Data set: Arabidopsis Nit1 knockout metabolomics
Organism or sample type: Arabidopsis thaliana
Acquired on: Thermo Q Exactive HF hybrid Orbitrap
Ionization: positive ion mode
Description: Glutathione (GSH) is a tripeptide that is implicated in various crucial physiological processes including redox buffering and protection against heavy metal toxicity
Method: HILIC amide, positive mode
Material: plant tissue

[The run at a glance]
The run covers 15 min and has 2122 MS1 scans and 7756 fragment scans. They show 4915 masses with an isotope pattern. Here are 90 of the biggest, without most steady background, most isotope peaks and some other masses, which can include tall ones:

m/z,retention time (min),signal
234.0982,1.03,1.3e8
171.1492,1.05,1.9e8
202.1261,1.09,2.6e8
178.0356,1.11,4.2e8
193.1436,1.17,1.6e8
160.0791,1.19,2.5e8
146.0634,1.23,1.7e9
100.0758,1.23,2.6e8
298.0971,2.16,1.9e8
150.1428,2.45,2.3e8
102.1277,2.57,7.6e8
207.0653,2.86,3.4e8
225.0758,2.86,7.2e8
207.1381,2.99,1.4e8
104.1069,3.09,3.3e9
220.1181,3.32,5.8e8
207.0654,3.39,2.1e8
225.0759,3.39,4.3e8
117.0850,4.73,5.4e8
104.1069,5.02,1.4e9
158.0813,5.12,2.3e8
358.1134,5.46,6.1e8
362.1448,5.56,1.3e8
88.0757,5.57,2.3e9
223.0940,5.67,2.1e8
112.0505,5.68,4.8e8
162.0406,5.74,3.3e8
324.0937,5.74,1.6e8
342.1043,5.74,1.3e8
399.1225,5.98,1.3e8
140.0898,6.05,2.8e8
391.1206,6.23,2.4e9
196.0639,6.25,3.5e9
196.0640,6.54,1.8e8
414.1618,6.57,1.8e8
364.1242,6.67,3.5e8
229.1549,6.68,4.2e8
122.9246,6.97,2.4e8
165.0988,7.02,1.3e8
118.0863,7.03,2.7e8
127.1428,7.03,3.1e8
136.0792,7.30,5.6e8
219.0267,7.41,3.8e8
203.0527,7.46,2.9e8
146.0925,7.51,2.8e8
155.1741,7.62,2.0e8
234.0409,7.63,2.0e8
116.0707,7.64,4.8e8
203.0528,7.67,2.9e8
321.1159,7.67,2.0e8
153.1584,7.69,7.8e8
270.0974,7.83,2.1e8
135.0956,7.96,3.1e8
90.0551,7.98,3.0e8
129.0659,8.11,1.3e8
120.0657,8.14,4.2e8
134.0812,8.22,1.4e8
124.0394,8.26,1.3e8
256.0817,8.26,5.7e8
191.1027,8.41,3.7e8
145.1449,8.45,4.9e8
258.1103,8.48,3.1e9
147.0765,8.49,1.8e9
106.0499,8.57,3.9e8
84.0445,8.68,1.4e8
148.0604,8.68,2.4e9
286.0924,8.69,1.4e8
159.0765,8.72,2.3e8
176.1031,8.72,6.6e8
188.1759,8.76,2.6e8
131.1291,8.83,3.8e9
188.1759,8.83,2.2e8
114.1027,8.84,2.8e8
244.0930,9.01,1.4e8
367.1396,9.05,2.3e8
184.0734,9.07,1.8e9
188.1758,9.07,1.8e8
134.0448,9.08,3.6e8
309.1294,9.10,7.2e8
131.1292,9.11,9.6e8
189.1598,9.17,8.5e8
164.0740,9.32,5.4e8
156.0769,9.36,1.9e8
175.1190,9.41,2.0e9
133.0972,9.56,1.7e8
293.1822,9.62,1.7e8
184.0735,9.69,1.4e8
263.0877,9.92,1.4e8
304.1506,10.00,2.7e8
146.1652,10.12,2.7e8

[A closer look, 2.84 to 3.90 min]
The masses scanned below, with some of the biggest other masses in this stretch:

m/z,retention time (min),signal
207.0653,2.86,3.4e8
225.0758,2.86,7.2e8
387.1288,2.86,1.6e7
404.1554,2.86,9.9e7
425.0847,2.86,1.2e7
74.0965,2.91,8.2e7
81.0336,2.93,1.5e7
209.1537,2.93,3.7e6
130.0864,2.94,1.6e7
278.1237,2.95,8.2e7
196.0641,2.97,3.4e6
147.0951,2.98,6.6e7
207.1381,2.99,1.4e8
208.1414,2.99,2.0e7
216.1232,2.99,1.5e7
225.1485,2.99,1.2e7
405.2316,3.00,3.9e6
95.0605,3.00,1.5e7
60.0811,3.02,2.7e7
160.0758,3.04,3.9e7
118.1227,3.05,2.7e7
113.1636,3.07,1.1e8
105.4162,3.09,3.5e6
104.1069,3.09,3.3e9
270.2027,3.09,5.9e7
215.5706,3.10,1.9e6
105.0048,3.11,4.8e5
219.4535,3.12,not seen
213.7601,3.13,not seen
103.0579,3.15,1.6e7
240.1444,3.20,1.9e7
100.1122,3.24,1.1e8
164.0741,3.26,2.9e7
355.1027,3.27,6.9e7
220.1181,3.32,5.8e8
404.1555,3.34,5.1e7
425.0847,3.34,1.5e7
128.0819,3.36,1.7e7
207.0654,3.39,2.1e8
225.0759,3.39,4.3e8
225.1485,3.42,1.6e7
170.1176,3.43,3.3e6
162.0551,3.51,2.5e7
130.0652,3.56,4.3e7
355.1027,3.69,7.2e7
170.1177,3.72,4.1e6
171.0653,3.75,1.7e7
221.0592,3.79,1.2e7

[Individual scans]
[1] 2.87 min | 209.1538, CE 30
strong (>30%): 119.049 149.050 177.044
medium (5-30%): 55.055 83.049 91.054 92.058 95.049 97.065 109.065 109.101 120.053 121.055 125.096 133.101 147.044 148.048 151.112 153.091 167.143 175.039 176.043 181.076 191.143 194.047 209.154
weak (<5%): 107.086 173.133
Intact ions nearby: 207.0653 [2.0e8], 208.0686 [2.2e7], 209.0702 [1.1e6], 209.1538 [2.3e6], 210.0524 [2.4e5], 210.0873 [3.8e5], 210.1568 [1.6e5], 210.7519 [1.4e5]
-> The ion is C13H21O2+. Another ion of the same compound would help confirm this. Some main peaks are unassigned, so the spectrum may be mixed.

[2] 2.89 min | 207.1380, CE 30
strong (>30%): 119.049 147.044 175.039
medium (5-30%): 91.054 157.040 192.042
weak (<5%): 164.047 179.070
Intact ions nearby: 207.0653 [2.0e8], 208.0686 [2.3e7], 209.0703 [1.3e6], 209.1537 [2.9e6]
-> Best ion formula, uncertain: C13H19O2+. Possibly formed in the source. Some main peaks are unassigned, so the spectrum may be mixed. The spectrum may be mixed.

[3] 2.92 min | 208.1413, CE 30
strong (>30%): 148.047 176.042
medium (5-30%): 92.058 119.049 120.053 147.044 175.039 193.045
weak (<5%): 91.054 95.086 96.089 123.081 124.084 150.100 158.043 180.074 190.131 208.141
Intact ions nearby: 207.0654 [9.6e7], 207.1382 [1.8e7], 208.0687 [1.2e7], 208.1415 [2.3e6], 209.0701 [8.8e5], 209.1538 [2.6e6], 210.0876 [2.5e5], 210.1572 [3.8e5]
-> The ion is C13H19O2+. What was isolated is the M+1 isotope of that ion. The spectrum may be mixed.

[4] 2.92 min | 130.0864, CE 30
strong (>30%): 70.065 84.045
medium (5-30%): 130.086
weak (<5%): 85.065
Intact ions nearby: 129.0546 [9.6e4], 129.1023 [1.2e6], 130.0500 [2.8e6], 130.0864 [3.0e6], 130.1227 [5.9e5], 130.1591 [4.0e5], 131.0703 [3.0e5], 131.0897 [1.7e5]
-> Likely formula C6H11NO2 ([M+H]+, ion C6H12NO2+). Estimated probability 0.84. The spectrum may be mixed.
Assigned peaks:
- 130.086 precursor
- 84.045 C4H6NO+
- 70.065 C4H8N+

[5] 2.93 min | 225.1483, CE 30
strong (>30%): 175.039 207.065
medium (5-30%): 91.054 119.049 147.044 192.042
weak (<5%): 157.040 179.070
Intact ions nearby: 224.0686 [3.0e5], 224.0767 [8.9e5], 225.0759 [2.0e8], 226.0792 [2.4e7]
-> The ion is C13H21O3+. Another ion of the same compound would help confirm this. Some main peaks are unassigned, so the spectrum may be mixed. The spectrum may be mixed.

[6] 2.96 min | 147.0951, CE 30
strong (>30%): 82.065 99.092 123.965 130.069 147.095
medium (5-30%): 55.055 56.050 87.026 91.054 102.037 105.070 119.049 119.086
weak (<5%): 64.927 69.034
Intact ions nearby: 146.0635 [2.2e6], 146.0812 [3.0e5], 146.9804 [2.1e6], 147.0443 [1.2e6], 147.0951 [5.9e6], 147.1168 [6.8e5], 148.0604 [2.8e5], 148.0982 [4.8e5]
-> Likely formula C6H14N2S ([M+H]+, ion C6H15N2S+). Estimated probability 0.83.
Candidates for C6H14N2S [M+H]+, with the chance of each:
- 5-methylsulfanylpentanimidamide, CSCCCCC(=N)N (16%)
- 4-methylsulfanylpiperidin-1-amine, CSC1CCN(N)CC1 (4%)
- not listed (80%)
Assigned peaks:
- 147.095 precursor
- 130.069 C6H12NS+
- 102.037 C4H8NS+
- 99.092 C5H11N2+
- 87.026 C4H7S+
- 82.065 C5H8N+
- 56.050 C3H6N+
- 55.055 C4H7+

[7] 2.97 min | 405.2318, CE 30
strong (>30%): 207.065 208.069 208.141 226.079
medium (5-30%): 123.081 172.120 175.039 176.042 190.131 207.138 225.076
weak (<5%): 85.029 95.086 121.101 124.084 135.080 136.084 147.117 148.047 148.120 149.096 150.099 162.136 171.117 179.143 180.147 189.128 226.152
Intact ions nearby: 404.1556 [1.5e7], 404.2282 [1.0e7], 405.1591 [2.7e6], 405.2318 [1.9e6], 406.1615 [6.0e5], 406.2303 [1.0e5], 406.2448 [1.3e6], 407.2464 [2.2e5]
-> The ion is C19H34NO8+. What was isolated is the M+1 isotope of that ion. The spectrum may be mixed.

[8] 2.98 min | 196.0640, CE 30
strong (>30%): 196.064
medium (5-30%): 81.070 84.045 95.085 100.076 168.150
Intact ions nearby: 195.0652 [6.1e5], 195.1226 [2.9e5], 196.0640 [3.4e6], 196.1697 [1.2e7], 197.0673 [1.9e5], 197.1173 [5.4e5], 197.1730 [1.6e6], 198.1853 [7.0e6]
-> Best ion formula, uncertain: C6H14NO4S+. Estimated probability 0.88. The spectrum may be mixed.
Assigned peaks:
- 196.064 precursor
- 100.076 C5H10NO+
- 84.045 C4H6NO+
- 81.070 C6H9+

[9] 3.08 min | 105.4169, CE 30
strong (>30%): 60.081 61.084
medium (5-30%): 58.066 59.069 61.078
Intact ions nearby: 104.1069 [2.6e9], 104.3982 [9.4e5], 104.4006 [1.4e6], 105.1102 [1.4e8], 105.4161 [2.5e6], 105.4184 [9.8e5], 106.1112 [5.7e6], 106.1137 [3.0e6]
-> Unassigned. The spectrum may be mixed.

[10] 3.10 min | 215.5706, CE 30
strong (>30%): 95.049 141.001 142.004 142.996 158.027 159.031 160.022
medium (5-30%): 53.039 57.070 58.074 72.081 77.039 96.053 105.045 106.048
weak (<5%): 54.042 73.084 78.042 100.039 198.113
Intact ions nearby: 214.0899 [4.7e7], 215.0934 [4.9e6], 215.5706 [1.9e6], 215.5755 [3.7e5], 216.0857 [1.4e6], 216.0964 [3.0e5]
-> No annotation. The spectrum may be mixed.

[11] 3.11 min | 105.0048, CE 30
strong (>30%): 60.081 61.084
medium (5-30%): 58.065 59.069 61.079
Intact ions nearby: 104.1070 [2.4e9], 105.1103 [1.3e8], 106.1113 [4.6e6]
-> No annotation. The spectrum may be mixed.

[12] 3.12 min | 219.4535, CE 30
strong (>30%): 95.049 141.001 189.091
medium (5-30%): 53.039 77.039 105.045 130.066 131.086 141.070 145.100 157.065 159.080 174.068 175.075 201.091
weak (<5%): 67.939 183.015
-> No annotation.

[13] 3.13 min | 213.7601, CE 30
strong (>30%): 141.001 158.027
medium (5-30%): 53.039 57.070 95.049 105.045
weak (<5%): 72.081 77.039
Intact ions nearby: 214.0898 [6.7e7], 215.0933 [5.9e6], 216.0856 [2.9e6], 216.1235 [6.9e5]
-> No confident match or formula.

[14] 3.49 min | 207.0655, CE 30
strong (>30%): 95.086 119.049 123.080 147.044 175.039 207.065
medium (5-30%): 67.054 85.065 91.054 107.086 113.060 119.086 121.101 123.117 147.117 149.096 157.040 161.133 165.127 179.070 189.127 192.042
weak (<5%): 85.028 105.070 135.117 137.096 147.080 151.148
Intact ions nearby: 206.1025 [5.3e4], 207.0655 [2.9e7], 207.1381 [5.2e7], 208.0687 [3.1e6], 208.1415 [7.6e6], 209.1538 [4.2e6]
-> Sinapic acid, COc1cc(C=CC(=O)O)cc(OC)c1O or a close isomer (C11H12O5, [M+H-H2O]+). Estimated probability 0.90.
Candidates for C11H12O5 [M+H-H2O]+, with the chance of each:
- Sinapic acid, COc1cc(C=CC(=O)O)cc(OC)c1O (40%)
- not listed (60%)
Assigned peaks:
- 207.065 precursor
- 192.042 C10H8O4+•
- 179.070 C10H11O3+
- 175.039 C10H7O3+
- 147.044 C9H7O2+
- 123.080 C8H11O+
- 119.086 C9H11+
- 119.049 C8H7O+
- 107.086 C8H11+
- 91.054 C7H7+
- 67.054 C5H7+

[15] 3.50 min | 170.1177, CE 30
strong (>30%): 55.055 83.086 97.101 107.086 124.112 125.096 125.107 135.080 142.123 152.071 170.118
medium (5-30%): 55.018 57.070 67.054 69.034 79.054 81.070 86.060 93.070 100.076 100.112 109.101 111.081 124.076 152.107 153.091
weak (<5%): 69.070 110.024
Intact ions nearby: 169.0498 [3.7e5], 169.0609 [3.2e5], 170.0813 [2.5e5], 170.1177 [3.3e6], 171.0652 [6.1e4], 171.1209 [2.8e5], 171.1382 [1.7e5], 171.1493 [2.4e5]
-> The ion is C9H16NO2+. Estimated probability 1.00.
Assigned peaks:
- 170.118 precursor
- 153.091 C9H13O2+
- 152.107 C9H14NO+
- 142.123 C8H16NO+
- 135.080 C9H11O+
- 125.096 C8H13O+
- 124.112 C8H14N+
- 124.076 C7H10NO+
- 111.081 C7H11O+
- 109.101 C8H13+
- 107.086 C8H11+
- 100.112 C6H14N+
- 100.076 C5H10NO+
- 97.101 C7H13+
- 93.070 C7H9+
- 86.060 C4H8NO+
- 83.086 C6H11+
- 81.070 C6H9+
- 79.054 C6H7+
- 69.070 C5H9+
- 69.034 C4H5O+
- 67.054 C5H7+
- 57.070 C4H9+
- 55.055 C4H7+
- 55.018 C3H3O+

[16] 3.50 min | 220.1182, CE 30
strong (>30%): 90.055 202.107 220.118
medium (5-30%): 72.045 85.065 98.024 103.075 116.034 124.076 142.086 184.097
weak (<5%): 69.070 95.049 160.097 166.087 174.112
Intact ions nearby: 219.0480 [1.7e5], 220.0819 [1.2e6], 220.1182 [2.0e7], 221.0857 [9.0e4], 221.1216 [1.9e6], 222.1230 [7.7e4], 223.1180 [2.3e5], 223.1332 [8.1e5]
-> [M+H]+, C9H17NO5, CC(C)(CO)C(O)C(=O)NCCC(=O)O, pantothenic acid [level 2].
Assigned peaks:
- 220.118 precursor
- 202.107 C9H16NO4+
- 184.097 C9H14NO3+
- 174.112 C8H16NO3+
- 166.087 C9H12NO2+
- 160.097 C7H14NO3+ (*CNC(=O)C(O)C(C)(C)CO)
- 142.086 C7H12NO2+
- 124.076 C7H10NO+
- 116.034 C4H6NO3+ (*C(=O)NCCC(=O)O)
- 103.075 C5H11O2+ (*C(O)C(C)(C)CO)
- 98.024 C4H4NO2+
- 95.049 C6H7O+
- 90.055 C3H8NO2+
- 85.065 C5H9O+
- 72.045 C3H6NO+
- 69.070 C5H9+

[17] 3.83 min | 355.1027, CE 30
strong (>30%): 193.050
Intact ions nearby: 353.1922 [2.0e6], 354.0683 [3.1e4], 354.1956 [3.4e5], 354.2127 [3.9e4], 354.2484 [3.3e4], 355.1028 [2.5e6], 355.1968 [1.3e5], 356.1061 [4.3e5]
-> The ion is C16H19O9+. Estimated probability 1.00.
Candidates for C16H18O9 [M+H]+, with the chance of each:
- Scopolin, COc1cc2ccc(=O)oc2cc1OC1OC(CO)C(O)C(O)C1O (16%)
- not listed (84%)
Assigned peaks:
- 193.050 C10H9O4+

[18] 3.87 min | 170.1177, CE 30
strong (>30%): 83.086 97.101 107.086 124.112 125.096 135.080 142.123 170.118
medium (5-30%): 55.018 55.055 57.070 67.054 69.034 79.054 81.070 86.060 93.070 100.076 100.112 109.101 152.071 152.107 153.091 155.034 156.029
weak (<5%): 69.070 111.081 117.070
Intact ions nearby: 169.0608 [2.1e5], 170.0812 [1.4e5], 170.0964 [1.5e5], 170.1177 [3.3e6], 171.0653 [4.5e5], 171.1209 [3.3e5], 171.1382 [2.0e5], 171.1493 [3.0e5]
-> The ion is C9H16NO2+. Estimated probability 1.00.
Assigned peaks:
- 170.118 precursor
- 153.091 C9H13O2+
- 152.107 C9H14NO+
- 142.123 C8H16NO+
- 135.080 C9H11O+
- 125.096 C8H13O+
- 124.112 C8H14N+
- 117.070 C9H9+
- 111.081 C7H11O+
- 109.101 C8H13+
- 107.086 C8H11+
- 100.112 C6H14N+
- 100.076 C5H10NO+
- 97.101 C7H13+
- 93.070 C7H9+
- 86.060 C4H8NO+
- 83.086 C6H11+
- 81.070 C6H9+
- 79.054 C6H7+
- 69.070 C5H9+
- 69.034 C4H5O+
- 67.054 C5H7+
- 57.070 C4H9+
- 55.055 C4H7+
- 55.018 C3H3O+

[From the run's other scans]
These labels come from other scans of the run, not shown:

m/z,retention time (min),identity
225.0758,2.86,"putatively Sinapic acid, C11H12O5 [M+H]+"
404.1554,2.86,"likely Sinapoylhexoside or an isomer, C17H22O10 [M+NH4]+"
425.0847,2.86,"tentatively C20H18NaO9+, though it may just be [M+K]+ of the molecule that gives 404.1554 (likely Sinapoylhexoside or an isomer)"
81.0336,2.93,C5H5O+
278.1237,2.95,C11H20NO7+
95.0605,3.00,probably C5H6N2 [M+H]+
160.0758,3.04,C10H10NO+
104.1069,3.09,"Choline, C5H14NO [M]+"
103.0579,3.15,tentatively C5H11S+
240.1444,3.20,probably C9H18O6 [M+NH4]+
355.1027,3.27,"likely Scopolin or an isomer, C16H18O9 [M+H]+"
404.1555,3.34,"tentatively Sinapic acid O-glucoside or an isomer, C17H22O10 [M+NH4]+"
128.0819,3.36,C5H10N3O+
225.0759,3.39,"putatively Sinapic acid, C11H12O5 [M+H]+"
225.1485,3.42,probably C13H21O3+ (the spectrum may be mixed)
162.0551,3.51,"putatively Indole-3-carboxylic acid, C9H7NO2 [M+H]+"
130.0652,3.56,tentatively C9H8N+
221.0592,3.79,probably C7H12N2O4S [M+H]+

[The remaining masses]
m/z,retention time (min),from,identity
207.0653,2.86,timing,probably [M+H-H2O]+ of the molecule that gives 225.0758 (putatively Sinapic acid)
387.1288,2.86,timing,probably [M+H]+ of the molecule that gives 404.1554 (likely Sinapoylhexoside or an isomer)
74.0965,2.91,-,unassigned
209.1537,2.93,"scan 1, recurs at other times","probably C13H21O2+ (the spectrum may be mixed) (perhaps background, or a peak's tail)"
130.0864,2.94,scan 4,probably C6H11NO2 [M+H]+ (the spectrum may be mixed)
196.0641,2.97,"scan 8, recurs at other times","tentatively C6H14NO4S+ (the spectrum may be mixed) (perhaps background, or a peak's tail)"
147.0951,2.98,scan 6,probably C6H14N2S [M+H]+
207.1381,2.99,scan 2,tentatively C13H19O2+ (the spectrum may be mixed)
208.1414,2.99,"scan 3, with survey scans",probably an isotope peak of 207.1381
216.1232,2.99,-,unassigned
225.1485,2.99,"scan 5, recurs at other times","probably C13H21O3+ (the spectrum may be mixed) (perhaps background, or a peak's tail)"
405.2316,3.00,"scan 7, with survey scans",probably an isotope peak of 404.2282
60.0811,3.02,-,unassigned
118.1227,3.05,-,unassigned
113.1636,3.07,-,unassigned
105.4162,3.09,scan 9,unassigned
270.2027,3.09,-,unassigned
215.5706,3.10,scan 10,unassigned
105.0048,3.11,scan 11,unassigned
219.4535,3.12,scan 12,unassigned
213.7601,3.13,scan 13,unassigned
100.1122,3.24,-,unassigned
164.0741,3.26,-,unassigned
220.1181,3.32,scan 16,"putatively pantothenic acid, C9H17NO5 [M+H]+"
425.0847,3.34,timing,probably [M+K]+ of the molecule that gives 404.1555 (tentatively Sinapic acid O-glucoside or an isomer)
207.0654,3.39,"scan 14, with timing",probably [M+H-H2O]+ of the molecule that gives 225.0759 (putatively Sinapic acid)
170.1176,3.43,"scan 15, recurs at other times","C9H16NO2+ (perhaps background, or a peak's tail)"
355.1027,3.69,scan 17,C16H19O9+
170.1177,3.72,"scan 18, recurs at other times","C9H16NO2+ (perhaps background, or a peak's tail)"
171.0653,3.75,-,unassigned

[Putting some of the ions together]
- At 2.86 min, 2 masses probably come from one molecule, putatively Sinapic acid (C11H12O5): 225.0758 [M+H]+ and 207.0653 [M+H-H2O]+.
- At 2.86 min, 2 masses probably come from one molecule, likely Sinapoylhexoside or an isomer (C17H22O10): 404.1554 [M+NH4]+ and 387.1288 [M+H]+.
- At 3.34 min, 2 masses probably come from one molecule, tentatively Sinapic acid O-glucoside or an isomer (C17H22O10): 404.1555 [M+NH4]+ and 425.0847 [M+K]+.
- At 3.39 min, 2 masses probably come from one molecule, putatively Sinapic acid (C11H12O5): 225.0759 [M+H]+ and 207.0654 [M+H-H2O]+.